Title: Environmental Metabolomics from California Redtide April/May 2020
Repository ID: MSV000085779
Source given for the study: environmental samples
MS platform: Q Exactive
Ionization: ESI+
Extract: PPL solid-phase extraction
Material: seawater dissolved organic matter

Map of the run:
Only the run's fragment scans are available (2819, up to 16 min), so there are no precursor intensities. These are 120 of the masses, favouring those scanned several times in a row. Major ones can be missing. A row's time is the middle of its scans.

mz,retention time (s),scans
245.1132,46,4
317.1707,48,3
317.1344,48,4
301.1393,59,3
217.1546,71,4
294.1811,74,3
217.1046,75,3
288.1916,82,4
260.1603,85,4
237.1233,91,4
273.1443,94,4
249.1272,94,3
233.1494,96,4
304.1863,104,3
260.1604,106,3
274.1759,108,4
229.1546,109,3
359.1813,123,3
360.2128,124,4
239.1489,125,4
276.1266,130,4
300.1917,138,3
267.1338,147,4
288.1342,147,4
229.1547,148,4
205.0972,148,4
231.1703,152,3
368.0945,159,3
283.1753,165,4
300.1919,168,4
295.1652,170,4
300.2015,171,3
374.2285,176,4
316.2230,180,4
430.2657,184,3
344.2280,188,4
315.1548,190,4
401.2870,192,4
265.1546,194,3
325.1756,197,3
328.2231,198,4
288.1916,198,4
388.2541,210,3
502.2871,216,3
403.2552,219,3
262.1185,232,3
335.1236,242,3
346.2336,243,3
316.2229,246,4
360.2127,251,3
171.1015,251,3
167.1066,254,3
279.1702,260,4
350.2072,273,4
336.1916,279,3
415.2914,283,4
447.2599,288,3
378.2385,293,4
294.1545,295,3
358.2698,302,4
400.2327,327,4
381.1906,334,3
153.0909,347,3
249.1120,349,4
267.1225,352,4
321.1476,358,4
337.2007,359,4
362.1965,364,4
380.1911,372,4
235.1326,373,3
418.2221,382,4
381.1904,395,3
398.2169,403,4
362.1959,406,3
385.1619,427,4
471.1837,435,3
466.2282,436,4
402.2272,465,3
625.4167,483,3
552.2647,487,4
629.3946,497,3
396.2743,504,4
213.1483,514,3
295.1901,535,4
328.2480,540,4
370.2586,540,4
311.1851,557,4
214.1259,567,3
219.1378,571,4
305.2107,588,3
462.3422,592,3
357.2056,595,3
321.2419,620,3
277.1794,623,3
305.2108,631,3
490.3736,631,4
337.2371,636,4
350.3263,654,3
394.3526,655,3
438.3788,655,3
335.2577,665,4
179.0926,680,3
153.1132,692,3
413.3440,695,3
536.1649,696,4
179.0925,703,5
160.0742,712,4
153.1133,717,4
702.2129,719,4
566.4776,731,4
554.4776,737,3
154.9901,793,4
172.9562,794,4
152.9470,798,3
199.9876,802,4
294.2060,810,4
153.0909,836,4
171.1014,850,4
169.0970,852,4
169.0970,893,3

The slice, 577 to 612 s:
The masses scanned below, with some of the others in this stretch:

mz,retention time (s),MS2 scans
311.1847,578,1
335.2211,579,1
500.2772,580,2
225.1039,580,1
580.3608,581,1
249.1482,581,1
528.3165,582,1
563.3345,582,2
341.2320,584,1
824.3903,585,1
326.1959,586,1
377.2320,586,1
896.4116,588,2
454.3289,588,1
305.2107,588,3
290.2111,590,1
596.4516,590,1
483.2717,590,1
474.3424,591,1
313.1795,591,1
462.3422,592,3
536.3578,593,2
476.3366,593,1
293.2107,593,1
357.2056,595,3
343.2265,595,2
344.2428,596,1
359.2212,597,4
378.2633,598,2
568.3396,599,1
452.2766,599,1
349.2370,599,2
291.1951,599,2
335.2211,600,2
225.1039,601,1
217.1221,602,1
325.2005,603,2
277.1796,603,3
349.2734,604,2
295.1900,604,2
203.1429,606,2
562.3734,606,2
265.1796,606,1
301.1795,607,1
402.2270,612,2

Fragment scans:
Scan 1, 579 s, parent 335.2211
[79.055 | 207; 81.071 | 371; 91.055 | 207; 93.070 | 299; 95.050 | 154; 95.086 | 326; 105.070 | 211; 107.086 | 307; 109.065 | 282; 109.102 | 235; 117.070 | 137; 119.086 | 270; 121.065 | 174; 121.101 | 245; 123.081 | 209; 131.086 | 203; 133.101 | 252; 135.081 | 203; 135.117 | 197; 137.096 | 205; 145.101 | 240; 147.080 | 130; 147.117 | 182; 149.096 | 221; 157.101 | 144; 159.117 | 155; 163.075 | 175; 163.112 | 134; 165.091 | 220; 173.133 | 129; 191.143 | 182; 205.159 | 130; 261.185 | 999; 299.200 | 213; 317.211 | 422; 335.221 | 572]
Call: Neutral losses: H2O to 317.211, 2 H2O to 299.200. Peaks explained: 317.211 C20H29O3+, 261.185 C17H25O2+, 95.086 C7H11+, 81.071 C6H9+. C20H31O4+; most likely C20H30O4 as [M+H]+. No structure assigned. Confidence 0.82.

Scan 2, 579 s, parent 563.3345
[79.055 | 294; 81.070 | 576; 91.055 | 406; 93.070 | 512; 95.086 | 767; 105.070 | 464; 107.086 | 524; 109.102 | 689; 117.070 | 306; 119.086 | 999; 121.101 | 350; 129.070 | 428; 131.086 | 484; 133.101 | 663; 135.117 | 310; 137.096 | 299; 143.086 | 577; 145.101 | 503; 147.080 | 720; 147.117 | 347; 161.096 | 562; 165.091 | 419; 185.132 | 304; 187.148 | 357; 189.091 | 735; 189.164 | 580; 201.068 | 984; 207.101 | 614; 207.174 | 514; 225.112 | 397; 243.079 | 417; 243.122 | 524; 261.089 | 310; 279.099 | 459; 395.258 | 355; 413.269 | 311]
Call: Low-mass fragments fit 143.086 C11H11+, 119.086 C9H11+, 109.102 C8H13+, 95.086 C7H11+, 81.070 C6H9+. Candidate ion formulas, none certain: C28H52O9P+, score 0.41.

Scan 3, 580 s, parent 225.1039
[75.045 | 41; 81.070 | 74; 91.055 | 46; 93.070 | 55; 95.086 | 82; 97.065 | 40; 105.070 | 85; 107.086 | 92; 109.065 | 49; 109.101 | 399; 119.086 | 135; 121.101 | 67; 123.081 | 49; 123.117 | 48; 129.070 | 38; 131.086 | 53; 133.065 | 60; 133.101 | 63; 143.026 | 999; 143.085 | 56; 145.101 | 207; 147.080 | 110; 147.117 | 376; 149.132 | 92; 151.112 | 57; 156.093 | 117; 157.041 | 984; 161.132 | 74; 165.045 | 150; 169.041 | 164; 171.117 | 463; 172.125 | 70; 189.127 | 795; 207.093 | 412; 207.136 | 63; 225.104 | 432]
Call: Neutral losses: H2O to 207.093, HCl to 189.127, C4H8 to 169.041, C5H8 to 157.041. Assigned ions: 189.127 C13H17O+, 157.041 C8H10ClO+, 143.026 C7H8ClO+. C13H18ClO+; most likely C13H17ClO as [M+H]+. No structure assigned. Confidence 0.89.

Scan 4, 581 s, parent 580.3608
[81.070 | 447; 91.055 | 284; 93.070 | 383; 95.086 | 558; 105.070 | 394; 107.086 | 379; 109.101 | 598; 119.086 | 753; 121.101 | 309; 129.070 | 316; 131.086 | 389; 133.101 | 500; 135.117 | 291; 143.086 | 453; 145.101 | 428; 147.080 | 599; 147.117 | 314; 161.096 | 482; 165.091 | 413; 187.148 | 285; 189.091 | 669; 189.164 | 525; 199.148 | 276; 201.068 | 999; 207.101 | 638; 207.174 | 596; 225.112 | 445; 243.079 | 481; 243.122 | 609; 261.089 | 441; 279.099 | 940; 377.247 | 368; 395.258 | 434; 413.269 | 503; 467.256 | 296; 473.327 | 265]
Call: Low-mass fragments fit 143.086 C11H11+, 119.086 C9H11+, 109.101 C8H13+, 105.070 C8H9+, 95.086 C7H11+. Candidate ion formulas, none certain: C33H51NNaO6+, score 0.08.

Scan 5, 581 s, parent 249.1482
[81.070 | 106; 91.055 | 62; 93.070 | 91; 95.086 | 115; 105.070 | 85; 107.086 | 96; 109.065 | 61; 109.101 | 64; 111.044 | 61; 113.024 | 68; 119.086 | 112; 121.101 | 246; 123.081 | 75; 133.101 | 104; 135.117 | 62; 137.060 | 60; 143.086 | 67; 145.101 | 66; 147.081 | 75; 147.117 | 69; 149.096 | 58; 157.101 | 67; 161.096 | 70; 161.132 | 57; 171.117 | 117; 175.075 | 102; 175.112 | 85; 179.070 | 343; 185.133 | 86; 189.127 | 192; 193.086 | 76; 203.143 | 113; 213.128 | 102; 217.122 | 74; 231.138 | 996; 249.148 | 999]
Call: Fragments: 231.138 C15H19O2+, 189.127 C13H17O+, 179.070 C10H11O3+. C15H21O3+; most likely C15H20O3 as [M+H]+. No structure assigned. Confidence 0.76.

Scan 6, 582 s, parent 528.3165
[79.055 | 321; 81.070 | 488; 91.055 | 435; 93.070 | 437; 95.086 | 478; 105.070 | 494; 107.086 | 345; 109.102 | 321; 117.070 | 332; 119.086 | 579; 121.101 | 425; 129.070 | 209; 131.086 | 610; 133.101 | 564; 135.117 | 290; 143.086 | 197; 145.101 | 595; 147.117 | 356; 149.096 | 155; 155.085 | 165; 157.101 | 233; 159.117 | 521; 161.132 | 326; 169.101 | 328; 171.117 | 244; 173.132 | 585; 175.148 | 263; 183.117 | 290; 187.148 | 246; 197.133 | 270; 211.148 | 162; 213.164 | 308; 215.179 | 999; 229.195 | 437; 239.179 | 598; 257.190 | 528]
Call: Fragments: 239.179 C18H23+, 215.179 C16H23+. Ion formula probably C27H46NO9+. Confidence 0.60.

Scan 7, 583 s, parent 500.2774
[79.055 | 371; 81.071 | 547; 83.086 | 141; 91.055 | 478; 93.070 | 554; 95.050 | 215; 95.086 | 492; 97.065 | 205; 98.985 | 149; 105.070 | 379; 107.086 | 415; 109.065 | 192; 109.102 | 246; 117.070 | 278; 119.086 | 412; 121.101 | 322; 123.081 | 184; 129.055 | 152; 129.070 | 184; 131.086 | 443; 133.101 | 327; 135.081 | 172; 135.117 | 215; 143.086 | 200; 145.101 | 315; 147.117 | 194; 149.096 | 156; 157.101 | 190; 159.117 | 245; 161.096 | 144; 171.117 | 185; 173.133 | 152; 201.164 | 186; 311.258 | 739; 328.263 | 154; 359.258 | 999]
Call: Peaks explained: 359.258 C23H35O3+, 311.258 C19H35O3+, 95.086 C7H11+, 93.070 C7H9+, 91.055 C7H7+, 81.071 C6H9+. Lipid: LPE 20:5 (C25H42NO7P, [M+H]+).

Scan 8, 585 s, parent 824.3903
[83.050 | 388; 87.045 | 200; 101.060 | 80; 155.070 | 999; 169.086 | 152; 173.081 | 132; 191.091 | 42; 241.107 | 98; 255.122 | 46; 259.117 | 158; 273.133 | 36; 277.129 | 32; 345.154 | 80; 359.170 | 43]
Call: Assigned product ions: 155.070 C8H11O3+, 87.045 C4H7O2+, 83.050 C5H7O+. C37H62NO19+; most likely C37H58O19 as [M+NH4]+. No structure assigned. Confidence 0.81.
Possible structures for C37H58O19 [M+NH4]+ (probability): COC(=O)CC(C)OC(=O)CC(C)OC(=O)CC(C)OC(=O)CC(C)OC(=O)CC(C)OC(=O)CC(C)OC(=O)CC(C)OC(=O)CC(C)OC(=O)CC(C)O (in silico), p=0.11; other, p=0.89

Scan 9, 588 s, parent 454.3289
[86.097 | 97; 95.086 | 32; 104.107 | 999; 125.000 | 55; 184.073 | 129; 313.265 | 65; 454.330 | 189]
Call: Fragment formulas: 184.073 C5H15NO4P+, 125.000 C2H6O4P+, 104.107 C5H14NO+, 86.097 C5H12N+. Likely the lipid LPC O-14:0 (C22H48NO6P, [M+H]+). Confidence 0.73.

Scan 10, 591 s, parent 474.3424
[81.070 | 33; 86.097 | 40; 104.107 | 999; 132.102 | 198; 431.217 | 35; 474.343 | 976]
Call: Candidate ion formulas, none certain: C25H48NO7+, score 0.82. If C25H48NO7+: assigned ions: 132.102 C6H14NO2+, 104.107 C5H14NO+, 86.097 C5H12N+.

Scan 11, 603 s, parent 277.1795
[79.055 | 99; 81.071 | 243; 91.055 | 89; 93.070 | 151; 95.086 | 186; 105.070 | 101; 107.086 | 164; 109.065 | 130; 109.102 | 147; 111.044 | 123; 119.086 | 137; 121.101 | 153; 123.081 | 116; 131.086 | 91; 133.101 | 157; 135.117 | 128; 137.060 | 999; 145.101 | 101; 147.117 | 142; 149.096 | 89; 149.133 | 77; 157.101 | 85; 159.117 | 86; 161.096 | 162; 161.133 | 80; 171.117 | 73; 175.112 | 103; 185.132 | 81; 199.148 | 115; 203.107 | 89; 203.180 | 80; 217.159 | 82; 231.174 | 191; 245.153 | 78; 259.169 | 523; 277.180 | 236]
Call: Fragment formulas: 259.169 C17H23O2+, 231.174 C16H23O+, 137.060 C8H9O2+, 107.086 C8H11+, 95.086 C7H11+, 81.071 C6H9+. Composition C17H25O3+; not identified further. Confidence 1.00.

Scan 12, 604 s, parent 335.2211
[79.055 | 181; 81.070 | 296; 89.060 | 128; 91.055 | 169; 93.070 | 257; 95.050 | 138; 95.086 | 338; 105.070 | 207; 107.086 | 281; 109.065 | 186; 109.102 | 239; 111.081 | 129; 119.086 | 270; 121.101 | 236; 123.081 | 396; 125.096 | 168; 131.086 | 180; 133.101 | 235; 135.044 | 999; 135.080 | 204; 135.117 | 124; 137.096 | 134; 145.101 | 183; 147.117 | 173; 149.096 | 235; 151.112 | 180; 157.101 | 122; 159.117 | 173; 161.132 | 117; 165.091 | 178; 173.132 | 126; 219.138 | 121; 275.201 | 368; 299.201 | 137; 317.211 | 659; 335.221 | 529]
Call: Fragments: 317.211 C20H29O3+, 135.044 C8H7O2+, 123.081 C8H11O+. C20H31O4+; most likely C20H30O4 as [M+H]+. No structure assigned. Confidence 0.74.

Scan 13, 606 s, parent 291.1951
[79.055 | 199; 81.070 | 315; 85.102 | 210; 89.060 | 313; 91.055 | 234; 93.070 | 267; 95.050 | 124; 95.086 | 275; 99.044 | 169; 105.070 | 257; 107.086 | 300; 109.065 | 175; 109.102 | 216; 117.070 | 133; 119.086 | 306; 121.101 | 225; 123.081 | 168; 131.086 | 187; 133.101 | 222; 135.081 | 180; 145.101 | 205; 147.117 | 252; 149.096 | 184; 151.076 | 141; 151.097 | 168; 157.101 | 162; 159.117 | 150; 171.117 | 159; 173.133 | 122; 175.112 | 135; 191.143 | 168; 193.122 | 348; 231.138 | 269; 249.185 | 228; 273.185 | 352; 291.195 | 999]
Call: Assigned ions: 273.185 C18H25O2+, 193.122 C12H17O2+, 119.086 C9H11+, 107.086 C8H11+, 95.086 C7H11+, 81.070 C6H9+. Composition C18H27O3+; not identified further. Confidence 1.00.

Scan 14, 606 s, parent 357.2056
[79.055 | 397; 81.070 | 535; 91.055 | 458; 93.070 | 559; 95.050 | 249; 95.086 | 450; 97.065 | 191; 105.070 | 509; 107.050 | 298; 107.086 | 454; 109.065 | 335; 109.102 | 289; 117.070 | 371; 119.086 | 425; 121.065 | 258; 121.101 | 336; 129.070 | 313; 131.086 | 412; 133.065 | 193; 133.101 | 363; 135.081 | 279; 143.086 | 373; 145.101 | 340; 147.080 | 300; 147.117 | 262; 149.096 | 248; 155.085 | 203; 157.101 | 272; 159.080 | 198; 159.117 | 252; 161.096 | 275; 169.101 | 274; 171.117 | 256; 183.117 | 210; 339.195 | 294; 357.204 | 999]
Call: Composition C22H29O4+; not identified further. Confidence 1.00.

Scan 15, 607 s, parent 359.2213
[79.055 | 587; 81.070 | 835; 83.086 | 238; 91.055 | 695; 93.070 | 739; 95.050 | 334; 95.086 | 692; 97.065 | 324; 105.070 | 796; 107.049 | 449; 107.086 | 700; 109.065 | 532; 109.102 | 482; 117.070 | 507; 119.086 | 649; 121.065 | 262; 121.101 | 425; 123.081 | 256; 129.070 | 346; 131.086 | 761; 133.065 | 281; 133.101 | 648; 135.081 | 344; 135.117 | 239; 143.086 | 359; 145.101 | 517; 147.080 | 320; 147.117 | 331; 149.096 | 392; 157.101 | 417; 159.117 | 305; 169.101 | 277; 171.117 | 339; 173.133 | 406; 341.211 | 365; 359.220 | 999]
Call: Assigned product ions: 105.070 C8H9+, 93.070 C7H9+, 81.070 C6H9+. C22H31O4+; most likely C22H30O4 as [M+H]+. No structure assigned. Confidence 0.96.
Possible structures for C22H30O4 [M+H]+ (probability): Canrenoic acid, CC12CCC(=O)C=C1C=CC1C2CCC2(C)C1CCC2(O)CCC(=O)O, p=0.24; 13-epi-13-J4-NeuroP, CCC1C(=O)C=CC1C=CC(O)CC=CCC=CCC=CCCC(=O)O, p=0.04; other, p=0.72

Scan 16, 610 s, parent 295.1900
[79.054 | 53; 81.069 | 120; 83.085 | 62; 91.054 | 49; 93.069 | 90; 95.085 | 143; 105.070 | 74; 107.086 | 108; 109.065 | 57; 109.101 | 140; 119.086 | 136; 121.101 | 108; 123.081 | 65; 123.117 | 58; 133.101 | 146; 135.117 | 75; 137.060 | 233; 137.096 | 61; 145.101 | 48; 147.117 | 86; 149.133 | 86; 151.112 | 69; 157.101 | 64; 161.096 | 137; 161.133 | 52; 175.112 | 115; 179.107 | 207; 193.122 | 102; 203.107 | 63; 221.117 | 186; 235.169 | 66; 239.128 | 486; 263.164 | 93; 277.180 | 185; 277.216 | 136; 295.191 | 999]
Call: Assigned product ions: 277.180 C17H25O3+, 239.128 C13H19O4+, 221.117 C13H17O3+, 179.107 C11H15O2+, 137.060 C8H9O2+, 95.085 C7H11+. Composition C17H27O4+; not identified further. Confidence 1.00.

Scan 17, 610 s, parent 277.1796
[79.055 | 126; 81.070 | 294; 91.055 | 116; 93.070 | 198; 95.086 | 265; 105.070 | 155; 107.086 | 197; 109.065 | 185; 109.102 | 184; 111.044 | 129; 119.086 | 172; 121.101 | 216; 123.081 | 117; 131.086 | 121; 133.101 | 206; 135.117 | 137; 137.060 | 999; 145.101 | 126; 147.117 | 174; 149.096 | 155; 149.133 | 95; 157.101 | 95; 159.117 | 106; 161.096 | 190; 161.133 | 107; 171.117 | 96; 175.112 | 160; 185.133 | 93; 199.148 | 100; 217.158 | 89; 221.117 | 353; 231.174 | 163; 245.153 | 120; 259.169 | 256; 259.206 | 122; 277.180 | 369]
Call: Assigned ions: 221.117 C13H17O3+, 137.060 C8H9O2+, 95.086 C7H11+, 81.070 C6H9+. Level 3: related to the [M+H-H2O]+ ion of FA 18:4+1O, CCC=CCC1C(=O)C=CC1CCCCCCCC(=O)O, with +O -CH2 (+1.9793 Da). Ion formula C17H25O3+. The scaffold is a hypothesis.

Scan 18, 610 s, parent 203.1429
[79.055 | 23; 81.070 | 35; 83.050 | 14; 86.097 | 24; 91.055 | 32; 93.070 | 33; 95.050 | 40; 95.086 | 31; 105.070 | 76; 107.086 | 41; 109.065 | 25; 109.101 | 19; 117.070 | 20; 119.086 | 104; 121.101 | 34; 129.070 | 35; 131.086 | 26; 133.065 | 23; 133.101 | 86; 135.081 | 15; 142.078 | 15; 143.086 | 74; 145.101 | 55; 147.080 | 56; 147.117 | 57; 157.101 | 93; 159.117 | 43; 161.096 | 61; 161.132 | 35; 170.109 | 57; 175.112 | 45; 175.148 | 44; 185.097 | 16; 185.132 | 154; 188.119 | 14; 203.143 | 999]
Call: Neutral losses: H2O to 185.132, C3H6 to 161.096, C2H6O to 157.101, C4H8 to 147.080. Low-mass fragments fit 157.101 C12H13+, 147.117 C11H15+, 143.086 C11H11+, 119.086 C9H11+, 105.070 C8H9+.

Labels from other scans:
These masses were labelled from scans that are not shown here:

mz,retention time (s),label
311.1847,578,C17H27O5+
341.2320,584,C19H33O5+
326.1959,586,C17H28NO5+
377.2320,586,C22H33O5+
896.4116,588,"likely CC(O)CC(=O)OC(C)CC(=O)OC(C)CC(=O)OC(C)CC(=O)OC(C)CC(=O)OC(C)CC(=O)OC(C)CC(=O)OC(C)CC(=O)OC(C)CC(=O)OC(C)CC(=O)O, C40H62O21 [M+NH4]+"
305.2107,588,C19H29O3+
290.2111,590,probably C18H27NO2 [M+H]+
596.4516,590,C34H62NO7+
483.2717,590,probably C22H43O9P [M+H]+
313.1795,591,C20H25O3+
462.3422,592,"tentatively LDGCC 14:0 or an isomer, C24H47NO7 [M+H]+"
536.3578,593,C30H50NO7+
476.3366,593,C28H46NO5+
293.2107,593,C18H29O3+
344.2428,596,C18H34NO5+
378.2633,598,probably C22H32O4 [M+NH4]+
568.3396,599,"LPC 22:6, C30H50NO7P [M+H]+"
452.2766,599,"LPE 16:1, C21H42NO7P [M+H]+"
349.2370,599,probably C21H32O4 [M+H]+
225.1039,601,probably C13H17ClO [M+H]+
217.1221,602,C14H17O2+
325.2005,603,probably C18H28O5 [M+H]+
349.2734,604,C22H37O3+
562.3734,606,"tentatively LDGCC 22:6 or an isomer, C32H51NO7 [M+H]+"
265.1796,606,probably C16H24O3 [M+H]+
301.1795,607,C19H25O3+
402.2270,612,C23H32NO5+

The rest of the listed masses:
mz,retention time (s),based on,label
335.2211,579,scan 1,probably C20H30O4 [M+H]+
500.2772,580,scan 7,"LPE 20:5, C25H42NO7P [M+H]+"
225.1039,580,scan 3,probably C13H17ClO [M+H]+
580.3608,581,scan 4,unknown
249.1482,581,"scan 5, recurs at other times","probably C15H20O3 [M+H]+ (perhaps background, or a peak's tail)"
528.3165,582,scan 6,tentatively C27H46NO9+
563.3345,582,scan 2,unknown
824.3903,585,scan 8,probably C37H58O19 [M+NH4]+
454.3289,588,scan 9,"likely LPC O-14:0, C22H48NO6P [M+H]+"
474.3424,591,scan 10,unknown
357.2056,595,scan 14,C22H29O4+
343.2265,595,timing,probably [M+H-H2O]+ of the molecule that gives 378.2633 (C22H32O4)
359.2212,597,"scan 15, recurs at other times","probably C22H30O4 [M+H]+ (perhaps background, or a peak's tail)"
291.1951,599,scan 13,C18H27O3+
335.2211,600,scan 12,probably C20H30O4 [M+H]+
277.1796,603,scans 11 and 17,C17H25O3+
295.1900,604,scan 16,C17H27O4+
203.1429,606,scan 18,unknown

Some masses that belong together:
- At 598 s, 2 masses probably come from one molecule, C22H32O4: 378.2633 [M+NH4]+ and 343.2265 [M+H-H2O]+.